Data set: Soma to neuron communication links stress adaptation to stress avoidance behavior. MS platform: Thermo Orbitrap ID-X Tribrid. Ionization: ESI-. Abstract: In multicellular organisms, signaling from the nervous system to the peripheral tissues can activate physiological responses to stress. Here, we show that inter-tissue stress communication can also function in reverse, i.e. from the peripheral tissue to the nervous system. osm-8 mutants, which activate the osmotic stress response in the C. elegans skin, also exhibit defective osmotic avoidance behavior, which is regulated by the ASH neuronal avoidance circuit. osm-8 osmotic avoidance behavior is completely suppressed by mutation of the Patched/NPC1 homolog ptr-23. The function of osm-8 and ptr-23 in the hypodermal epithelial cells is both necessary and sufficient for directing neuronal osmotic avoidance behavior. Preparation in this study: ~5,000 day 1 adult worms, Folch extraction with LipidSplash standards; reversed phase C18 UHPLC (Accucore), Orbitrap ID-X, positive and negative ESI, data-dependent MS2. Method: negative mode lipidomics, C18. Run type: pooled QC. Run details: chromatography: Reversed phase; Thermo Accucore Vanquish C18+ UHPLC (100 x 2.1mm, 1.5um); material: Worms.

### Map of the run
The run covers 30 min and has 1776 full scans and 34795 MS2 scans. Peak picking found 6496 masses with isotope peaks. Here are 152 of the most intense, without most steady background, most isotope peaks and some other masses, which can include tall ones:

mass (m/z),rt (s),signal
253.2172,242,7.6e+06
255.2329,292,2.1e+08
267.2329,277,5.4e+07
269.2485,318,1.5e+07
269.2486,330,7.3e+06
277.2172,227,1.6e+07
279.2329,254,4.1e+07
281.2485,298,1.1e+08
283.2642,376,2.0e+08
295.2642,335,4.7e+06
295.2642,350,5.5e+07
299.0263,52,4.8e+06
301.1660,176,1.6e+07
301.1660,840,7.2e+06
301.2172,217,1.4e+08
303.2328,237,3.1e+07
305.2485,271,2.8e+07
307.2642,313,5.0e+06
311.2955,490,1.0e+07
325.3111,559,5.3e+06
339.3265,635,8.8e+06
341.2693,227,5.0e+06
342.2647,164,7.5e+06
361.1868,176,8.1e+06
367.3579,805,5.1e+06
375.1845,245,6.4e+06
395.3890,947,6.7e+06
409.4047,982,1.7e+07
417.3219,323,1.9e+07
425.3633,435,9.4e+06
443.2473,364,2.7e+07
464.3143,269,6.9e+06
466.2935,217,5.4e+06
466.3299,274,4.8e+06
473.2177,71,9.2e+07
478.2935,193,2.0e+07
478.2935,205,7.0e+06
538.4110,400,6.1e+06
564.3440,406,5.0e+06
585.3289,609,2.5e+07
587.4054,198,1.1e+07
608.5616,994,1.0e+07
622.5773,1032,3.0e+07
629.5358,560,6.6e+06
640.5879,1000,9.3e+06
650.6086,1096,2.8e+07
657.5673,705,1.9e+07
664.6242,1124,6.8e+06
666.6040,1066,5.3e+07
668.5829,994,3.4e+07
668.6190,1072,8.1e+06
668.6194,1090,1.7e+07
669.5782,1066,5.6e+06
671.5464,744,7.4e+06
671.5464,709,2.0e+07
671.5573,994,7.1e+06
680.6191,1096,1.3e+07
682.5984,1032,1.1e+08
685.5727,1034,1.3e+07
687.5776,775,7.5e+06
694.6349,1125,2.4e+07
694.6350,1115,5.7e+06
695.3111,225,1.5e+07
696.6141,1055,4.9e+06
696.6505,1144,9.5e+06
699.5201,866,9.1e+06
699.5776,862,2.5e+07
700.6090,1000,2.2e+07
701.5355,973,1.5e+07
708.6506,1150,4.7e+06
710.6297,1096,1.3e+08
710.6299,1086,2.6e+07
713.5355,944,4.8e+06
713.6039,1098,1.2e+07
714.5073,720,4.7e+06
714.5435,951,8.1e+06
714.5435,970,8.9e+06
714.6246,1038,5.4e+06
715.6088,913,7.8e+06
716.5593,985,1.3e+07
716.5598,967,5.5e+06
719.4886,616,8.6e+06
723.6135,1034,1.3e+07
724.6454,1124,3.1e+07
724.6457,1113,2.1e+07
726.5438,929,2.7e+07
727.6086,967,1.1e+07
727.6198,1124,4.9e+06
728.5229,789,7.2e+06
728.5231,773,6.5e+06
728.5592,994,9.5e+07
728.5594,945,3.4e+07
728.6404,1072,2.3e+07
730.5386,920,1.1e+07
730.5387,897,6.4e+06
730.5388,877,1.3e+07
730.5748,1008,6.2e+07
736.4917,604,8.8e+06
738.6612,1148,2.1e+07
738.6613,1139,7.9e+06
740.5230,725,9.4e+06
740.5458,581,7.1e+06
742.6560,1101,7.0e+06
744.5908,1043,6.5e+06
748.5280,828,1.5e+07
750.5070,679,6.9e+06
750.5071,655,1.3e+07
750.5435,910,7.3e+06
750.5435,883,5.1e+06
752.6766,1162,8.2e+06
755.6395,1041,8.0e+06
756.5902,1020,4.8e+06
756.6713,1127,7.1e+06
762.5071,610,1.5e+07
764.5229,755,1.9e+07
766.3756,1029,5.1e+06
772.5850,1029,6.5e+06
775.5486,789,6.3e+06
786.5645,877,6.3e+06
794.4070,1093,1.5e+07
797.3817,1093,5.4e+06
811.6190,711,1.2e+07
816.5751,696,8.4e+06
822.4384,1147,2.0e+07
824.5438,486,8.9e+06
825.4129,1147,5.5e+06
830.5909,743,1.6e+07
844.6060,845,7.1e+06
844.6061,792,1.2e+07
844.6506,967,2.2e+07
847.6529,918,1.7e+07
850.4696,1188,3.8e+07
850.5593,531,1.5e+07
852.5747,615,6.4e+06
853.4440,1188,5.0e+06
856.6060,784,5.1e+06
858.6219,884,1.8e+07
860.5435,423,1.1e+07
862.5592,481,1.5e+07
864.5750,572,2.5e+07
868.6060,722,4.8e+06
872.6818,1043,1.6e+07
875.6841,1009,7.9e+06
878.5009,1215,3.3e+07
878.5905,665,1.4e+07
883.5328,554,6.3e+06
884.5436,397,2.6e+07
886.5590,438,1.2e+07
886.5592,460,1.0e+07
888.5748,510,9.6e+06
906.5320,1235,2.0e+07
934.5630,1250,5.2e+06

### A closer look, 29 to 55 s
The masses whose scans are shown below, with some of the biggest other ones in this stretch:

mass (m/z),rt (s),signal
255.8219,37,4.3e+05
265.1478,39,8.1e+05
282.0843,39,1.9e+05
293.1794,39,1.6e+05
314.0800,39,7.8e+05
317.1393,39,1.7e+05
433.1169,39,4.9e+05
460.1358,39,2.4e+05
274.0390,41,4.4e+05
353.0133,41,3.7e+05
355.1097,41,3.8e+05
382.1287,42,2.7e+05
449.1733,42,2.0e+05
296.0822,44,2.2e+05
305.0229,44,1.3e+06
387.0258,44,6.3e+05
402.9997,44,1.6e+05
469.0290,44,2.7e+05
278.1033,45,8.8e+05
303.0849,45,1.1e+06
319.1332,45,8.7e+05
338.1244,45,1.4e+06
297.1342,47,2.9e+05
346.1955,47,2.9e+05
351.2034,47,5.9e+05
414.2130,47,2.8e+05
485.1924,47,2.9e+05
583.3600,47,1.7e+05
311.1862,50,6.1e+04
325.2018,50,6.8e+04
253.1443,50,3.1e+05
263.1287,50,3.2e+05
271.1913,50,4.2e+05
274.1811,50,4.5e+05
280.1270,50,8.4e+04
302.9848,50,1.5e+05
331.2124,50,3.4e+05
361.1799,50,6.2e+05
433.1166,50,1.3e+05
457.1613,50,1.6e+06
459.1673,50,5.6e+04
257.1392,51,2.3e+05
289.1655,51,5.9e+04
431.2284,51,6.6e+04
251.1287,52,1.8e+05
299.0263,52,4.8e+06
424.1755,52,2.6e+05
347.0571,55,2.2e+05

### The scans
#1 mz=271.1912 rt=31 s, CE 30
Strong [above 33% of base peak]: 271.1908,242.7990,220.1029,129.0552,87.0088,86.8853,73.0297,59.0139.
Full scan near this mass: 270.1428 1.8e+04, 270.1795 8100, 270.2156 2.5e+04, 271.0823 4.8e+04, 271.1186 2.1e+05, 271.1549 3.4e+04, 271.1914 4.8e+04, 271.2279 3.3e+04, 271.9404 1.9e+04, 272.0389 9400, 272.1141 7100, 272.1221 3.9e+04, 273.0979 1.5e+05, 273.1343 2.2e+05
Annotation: Ion formula C15H27O4-; adduct and structure open.
Annotated peaks:
  59.0139 C2H3O2-
  73.0297 C3H5O2-
  87.0088 C3H3O3-
  129.0552 C6H9O3-
  271.1908 C15H27O4- (precursor)

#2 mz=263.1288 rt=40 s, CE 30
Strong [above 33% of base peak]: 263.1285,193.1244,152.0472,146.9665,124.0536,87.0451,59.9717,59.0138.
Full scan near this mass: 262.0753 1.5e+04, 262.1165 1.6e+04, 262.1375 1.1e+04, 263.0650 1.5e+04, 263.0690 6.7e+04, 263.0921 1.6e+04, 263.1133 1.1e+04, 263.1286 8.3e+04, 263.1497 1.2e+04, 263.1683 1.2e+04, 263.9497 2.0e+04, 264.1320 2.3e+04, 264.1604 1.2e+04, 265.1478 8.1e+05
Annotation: Ion formula C15H19O4-; adduct and structure open.
Annotated peaks:
  59.0138 C2H3O2-
  87.0451 C4H7O2-
  124.0536 C7H8O2-•
  152.0472 C8H8O3-•
  193.1244 C12H17O2- (C3H2O2 lost)
  263.1285 C15H19O4- (precursor)

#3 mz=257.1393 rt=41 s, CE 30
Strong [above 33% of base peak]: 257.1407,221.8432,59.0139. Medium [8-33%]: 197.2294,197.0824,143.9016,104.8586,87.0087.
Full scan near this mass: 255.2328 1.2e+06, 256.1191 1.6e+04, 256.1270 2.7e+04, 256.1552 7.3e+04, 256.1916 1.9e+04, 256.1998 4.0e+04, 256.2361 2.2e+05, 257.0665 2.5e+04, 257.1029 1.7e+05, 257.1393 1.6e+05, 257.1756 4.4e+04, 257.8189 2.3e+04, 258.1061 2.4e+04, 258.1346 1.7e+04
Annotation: Best ion formula, uncertain: C13H21O5-. The spectrum may be mixed.
Annotated peaks:
  59.0139 C2H3O2-
  87.0087 C3H3O3-
  197.0824 C10H13O4- (C3H8O lost)
  257.1407 C13H21O5- (precursor)

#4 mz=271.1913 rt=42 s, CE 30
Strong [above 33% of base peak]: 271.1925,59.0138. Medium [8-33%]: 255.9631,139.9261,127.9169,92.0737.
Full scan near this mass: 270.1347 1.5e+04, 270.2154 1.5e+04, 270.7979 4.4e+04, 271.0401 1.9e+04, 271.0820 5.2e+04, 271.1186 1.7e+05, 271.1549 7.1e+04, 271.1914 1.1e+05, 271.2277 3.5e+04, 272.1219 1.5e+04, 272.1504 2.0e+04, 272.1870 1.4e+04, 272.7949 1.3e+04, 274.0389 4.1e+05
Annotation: Best ion formula, uncertain: C15H27O4-. The spectrum may be mixed.

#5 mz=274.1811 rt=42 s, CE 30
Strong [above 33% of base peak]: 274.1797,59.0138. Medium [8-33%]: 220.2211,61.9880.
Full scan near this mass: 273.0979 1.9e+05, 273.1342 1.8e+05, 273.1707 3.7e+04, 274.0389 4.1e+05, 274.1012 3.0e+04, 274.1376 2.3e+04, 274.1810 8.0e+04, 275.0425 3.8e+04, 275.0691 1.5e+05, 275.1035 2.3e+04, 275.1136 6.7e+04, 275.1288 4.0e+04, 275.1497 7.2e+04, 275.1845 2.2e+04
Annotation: Best ion formula, uncertain: C17H24NO2-. The spectrum may be mixed.
Annotated peaks:
  59.0138 C2H3O2-
  274.1797 C17H24NO2- (precursor)

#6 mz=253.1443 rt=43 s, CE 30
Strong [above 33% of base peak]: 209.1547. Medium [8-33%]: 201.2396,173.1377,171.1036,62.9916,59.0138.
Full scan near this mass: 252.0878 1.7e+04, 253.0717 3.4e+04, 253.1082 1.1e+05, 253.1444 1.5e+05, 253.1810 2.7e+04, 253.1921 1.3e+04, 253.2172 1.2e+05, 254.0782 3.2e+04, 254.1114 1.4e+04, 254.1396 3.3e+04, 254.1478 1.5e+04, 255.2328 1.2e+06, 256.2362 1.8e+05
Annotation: Likely formula C14H22O4 ([M-H]-, ion C14H21O4-). A better scan would help confirm this. The spectrum may be mixed.
Annotated peaks:
  59.0138 C2H3O2-
  171.1036 C9H15O3- (C5H6O lost)
  209.1547 C13H21O2- (CO2 lost)
Structure candidates for C14H22O4 [M-H]-, most likely first:
  C=C1C(=O)OC(CCCCCCCC)C1C(=O)O 23%
  4-methyl-2-octyl-5-oxo-2H-furan-3-carboxylic acid, CCCCCCCCC1OC(=O)C(C)=C1C(=O)O 4%
  something else 73%

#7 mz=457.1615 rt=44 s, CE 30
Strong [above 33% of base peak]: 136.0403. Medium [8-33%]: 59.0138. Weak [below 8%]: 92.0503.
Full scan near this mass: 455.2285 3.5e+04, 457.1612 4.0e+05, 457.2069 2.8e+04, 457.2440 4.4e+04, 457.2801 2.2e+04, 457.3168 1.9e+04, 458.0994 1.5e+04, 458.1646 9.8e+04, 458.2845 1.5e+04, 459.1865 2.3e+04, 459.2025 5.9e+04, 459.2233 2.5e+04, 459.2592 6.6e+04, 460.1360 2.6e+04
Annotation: Tentative formulas, best first: C23H25N2O8-, score 0.84. If right, neutral C23H26N2O8, [M-H]-. Under C23H25N2O8-: fragment formulas: 136.0403 C7H6NO2-, 59.0138 C2H3O2-.

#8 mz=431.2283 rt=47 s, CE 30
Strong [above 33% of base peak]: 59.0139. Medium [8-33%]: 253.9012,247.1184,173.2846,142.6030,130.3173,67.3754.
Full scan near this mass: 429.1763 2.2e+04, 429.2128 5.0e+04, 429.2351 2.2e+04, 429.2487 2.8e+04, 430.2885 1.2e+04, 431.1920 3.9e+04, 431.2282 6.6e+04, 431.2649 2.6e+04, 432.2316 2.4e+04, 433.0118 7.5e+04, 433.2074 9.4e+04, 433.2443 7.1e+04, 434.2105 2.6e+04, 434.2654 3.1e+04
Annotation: Ion formula C21H35O9-; adduct and structure open. A better scan would help confirm this.
Annotated peaks:
  59.0139 C2H3O2-
  247.1184 C11H19O6-

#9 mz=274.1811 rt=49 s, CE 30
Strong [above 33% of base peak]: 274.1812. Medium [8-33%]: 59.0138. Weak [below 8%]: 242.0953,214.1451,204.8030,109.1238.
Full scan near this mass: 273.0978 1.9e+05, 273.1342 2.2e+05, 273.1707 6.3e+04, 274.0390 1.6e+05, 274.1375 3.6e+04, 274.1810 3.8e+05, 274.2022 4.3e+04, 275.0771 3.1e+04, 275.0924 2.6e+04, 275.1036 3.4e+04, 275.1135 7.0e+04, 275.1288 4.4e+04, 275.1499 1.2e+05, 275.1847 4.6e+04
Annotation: Best ion formula, uncertain: C17H24NO2-.
Annotated peaks:
  59.0138 C2H3O2-
  274.1812 C17H24NO2- (precursor)

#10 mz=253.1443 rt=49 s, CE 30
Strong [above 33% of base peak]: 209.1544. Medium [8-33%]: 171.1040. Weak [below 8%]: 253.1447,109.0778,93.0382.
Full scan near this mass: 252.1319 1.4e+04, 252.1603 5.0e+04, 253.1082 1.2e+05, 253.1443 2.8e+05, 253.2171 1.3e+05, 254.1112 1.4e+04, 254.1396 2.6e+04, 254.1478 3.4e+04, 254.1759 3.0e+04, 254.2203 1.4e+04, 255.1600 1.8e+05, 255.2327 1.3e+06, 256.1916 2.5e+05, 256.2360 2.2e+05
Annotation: Likely formula C14H22O4 ([M-H]-, ion C14H21O4-).
Annotated peaks:
  209.1544 C13H21O2- (CO2 lost)
  253.1447 C14H21O4- (precursor)
Structure candidates for C14H22O4 [M-H]-, most likely first:
  C=C1C(=O)OC(CCCCCCCC)C1C(=O)O 26%
  4-methyl-2-octyl-5-oxo-2H-furan-3-carboxylic acid, CCCCCCCCC1OC(=O)C(C)=C1C(=O)O 5%
  something else 69%

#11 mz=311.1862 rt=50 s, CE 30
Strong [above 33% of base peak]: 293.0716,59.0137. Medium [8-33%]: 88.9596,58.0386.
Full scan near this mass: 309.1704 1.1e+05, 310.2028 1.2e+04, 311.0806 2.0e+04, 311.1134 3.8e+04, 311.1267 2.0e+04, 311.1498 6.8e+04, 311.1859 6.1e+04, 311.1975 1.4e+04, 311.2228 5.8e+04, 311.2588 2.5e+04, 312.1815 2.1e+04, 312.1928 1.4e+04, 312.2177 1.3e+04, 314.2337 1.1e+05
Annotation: Ion formula C17H27O5-; adduct and structure open. This ion alone may not settle the call. The spectrum may be mixed.

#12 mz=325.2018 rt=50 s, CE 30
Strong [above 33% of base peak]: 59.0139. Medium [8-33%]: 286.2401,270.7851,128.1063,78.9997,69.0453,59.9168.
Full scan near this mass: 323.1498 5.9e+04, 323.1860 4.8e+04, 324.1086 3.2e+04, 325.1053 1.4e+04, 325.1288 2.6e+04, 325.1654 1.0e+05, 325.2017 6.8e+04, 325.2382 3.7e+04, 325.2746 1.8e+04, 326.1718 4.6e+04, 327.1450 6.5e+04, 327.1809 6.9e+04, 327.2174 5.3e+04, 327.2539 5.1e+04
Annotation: Best ion formula, uncertain: C18H29O5-. The spectrum may be mixed.
Annotated peaks:
  59.0139 C2H3O2-

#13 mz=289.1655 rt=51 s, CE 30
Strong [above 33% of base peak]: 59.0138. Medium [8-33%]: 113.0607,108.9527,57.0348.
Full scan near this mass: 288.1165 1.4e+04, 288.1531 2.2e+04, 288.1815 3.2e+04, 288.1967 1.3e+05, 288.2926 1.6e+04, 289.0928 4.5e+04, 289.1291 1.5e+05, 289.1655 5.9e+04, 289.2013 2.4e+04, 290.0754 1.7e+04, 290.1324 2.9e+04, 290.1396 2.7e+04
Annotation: Ion formula C14H25O6-; adduct and structure open.
Annotated peaks:
  57.0348 C3H5O-
  59.0138 C2H3O2-
  113.0607 C6H9O2-

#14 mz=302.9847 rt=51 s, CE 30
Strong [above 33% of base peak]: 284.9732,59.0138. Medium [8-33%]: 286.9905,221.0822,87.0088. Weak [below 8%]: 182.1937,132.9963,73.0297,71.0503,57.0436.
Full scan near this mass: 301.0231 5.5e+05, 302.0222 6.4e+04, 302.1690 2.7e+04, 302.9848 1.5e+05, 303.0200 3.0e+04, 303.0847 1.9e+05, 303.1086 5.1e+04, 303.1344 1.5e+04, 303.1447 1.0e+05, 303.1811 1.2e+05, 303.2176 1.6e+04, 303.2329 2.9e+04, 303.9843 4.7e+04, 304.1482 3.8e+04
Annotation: Unknown. The spectrum may be mixed.

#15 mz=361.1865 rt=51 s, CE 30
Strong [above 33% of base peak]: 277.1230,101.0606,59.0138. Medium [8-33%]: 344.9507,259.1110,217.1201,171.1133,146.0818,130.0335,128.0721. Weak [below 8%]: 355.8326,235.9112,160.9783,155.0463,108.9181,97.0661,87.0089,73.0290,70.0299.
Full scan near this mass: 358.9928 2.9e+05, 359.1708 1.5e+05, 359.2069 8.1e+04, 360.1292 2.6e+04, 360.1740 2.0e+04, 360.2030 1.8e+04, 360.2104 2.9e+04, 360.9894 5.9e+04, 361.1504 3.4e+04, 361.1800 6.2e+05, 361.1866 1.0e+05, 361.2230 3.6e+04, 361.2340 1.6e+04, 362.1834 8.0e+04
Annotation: Likely magnesium adduct ion: MgC16H32NO4Cl-. The spectrum may be mixed.

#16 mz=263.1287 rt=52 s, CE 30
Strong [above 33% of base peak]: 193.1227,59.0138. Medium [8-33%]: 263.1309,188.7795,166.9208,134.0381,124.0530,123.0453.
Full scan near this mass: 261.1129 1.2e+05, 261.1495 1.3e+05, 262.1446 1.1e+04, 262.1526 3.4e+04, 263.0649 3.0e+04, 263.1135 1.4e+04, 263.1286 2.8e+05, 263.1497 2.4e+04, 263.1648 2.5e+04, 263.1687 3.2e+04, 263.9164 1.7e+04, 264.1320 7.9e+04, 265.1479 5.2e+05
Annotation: Ion formula C15H19O4-; adduct and structure open.
Annotated peaks:
  59.0138 C2H3O2-
  123.0453 C7H7O2-
  124.0530 C7H8O2-•
  134.0381 C8H6O2-•
  193.1227 C12H17O2- (C3H2O2 lost)
  263.1309 C15H19O4- (precursor)

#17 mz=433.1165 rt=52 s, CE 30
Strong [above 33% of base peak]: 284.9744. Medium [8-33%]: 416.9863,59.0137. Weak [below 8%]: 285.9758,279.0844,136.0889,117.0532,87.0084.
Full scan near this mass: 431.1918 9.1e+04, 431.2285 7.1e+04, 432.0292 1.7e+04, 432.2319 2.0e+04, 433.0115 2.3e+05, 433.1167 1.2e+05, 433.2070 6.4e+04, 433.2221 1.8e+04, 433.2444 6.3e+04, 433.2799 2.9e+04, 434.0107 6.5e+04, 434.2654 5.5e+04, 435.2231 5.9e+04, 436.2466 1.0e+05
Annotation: No annotation. The spectrum may be mixed.

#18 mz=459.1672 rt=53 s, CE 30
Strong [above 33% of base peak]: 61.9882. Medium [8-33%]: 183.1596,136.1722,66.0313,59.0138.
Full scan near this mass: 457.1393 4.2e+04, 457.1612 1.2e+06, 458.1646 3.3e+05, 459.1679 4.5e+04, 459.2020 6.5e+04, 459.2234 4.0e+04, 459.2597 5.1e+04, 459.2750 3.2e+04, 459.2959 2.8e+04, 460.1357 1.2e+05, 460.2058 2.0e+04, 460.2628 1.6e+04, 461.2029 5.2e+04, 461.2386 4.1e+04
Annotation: Tentative formulas, best first: C25H23N4O5-, score 0.08. The spectrum may be mixed.

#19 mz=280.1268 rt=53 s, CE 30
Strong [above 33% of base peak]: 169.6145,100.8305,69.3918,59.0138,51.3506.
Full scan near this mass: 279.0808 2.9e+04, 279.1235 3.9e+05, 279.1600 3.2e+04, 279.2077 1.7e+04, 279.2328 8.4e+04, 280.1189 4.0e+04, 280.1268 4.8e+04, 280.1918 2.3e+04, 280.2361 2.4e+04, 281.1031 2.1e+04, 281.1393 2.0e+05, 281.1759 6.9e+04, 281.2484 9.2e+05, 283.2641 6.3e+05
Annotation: Ion formula C15H19O5-; adduct and structure open. The selected precursor is its M+1 isotope peak. The spectrum may be mixed.

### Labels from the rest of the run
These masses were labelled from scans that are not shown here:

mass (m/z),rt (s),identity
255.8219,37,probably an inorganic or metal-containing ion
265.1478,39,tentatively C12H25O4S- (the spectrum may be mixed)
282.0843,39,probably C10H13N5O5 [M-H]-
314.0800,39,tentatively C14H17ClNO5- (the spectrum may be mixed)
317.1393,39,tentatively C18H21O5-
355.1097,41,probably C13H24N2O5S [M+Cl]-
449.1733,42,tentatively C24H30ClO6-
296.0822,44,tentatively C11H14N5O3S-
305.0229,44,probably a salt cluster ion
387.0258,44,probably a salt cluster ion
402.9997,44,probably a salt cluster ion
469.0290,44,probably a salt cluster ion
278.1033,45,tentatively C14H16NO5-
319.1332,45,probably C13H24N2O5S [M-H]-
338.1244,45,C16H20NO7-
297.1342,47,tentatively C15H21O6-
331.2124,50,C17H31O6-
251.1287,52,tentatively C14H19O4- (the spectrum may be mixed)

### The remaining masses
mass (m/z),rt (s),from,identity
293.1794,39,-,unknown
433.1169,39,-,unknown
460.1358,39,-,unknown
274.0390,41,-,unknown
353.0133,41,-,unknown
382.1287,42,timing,probably [M+NO3]- of the molecule that gives 355.1097 (C13H24N2O5S)
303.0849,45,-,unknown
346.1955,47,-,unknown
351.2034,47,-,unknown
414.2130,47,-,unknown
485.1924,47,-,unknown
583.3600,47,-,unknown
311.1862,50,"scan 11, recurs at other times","probably C17H27O5- (the spectrum may be mixed) (perhaps background, or a peak's tail)"
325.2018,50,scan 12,tentatively C18H29O5- (the spectrum may be mixed)
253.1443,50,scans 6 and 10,probably C14H22O4 [M-H]- (the spectrum may be mixed)
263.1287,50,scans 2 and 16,C15H19O4-
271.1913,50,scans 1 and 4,C15H27O4-
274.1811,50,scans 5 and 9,tentatively C17H24NO2- (the spectrum may be mixed)
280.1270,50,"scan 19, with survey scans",probably an isotope peak of 279.1236
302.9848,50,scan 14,unknown
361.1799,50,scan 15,probably a magnesium adduct ion
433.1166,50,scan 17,unknown
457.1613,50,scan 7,unknown
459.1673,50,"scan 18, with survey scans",probably an isotope peak of 457.1613
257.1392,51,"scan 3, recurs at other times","tentatively C13H21O5- (the spectrum may be mixed) (perhaps background, or a peak's tail)"
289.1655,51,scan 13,C14H25O6-
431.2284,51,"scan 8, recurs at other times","probably C21H35O9- (perhaps background, or a peak's tail)"
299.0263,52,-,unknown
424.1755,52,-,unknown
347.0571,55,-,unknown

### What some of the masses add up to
- At 41 s, 2 masses probably come from one molecule, C13H24N2O5S: 355.1097 [M+Cl]- and 382.1287 [M+NO3]-.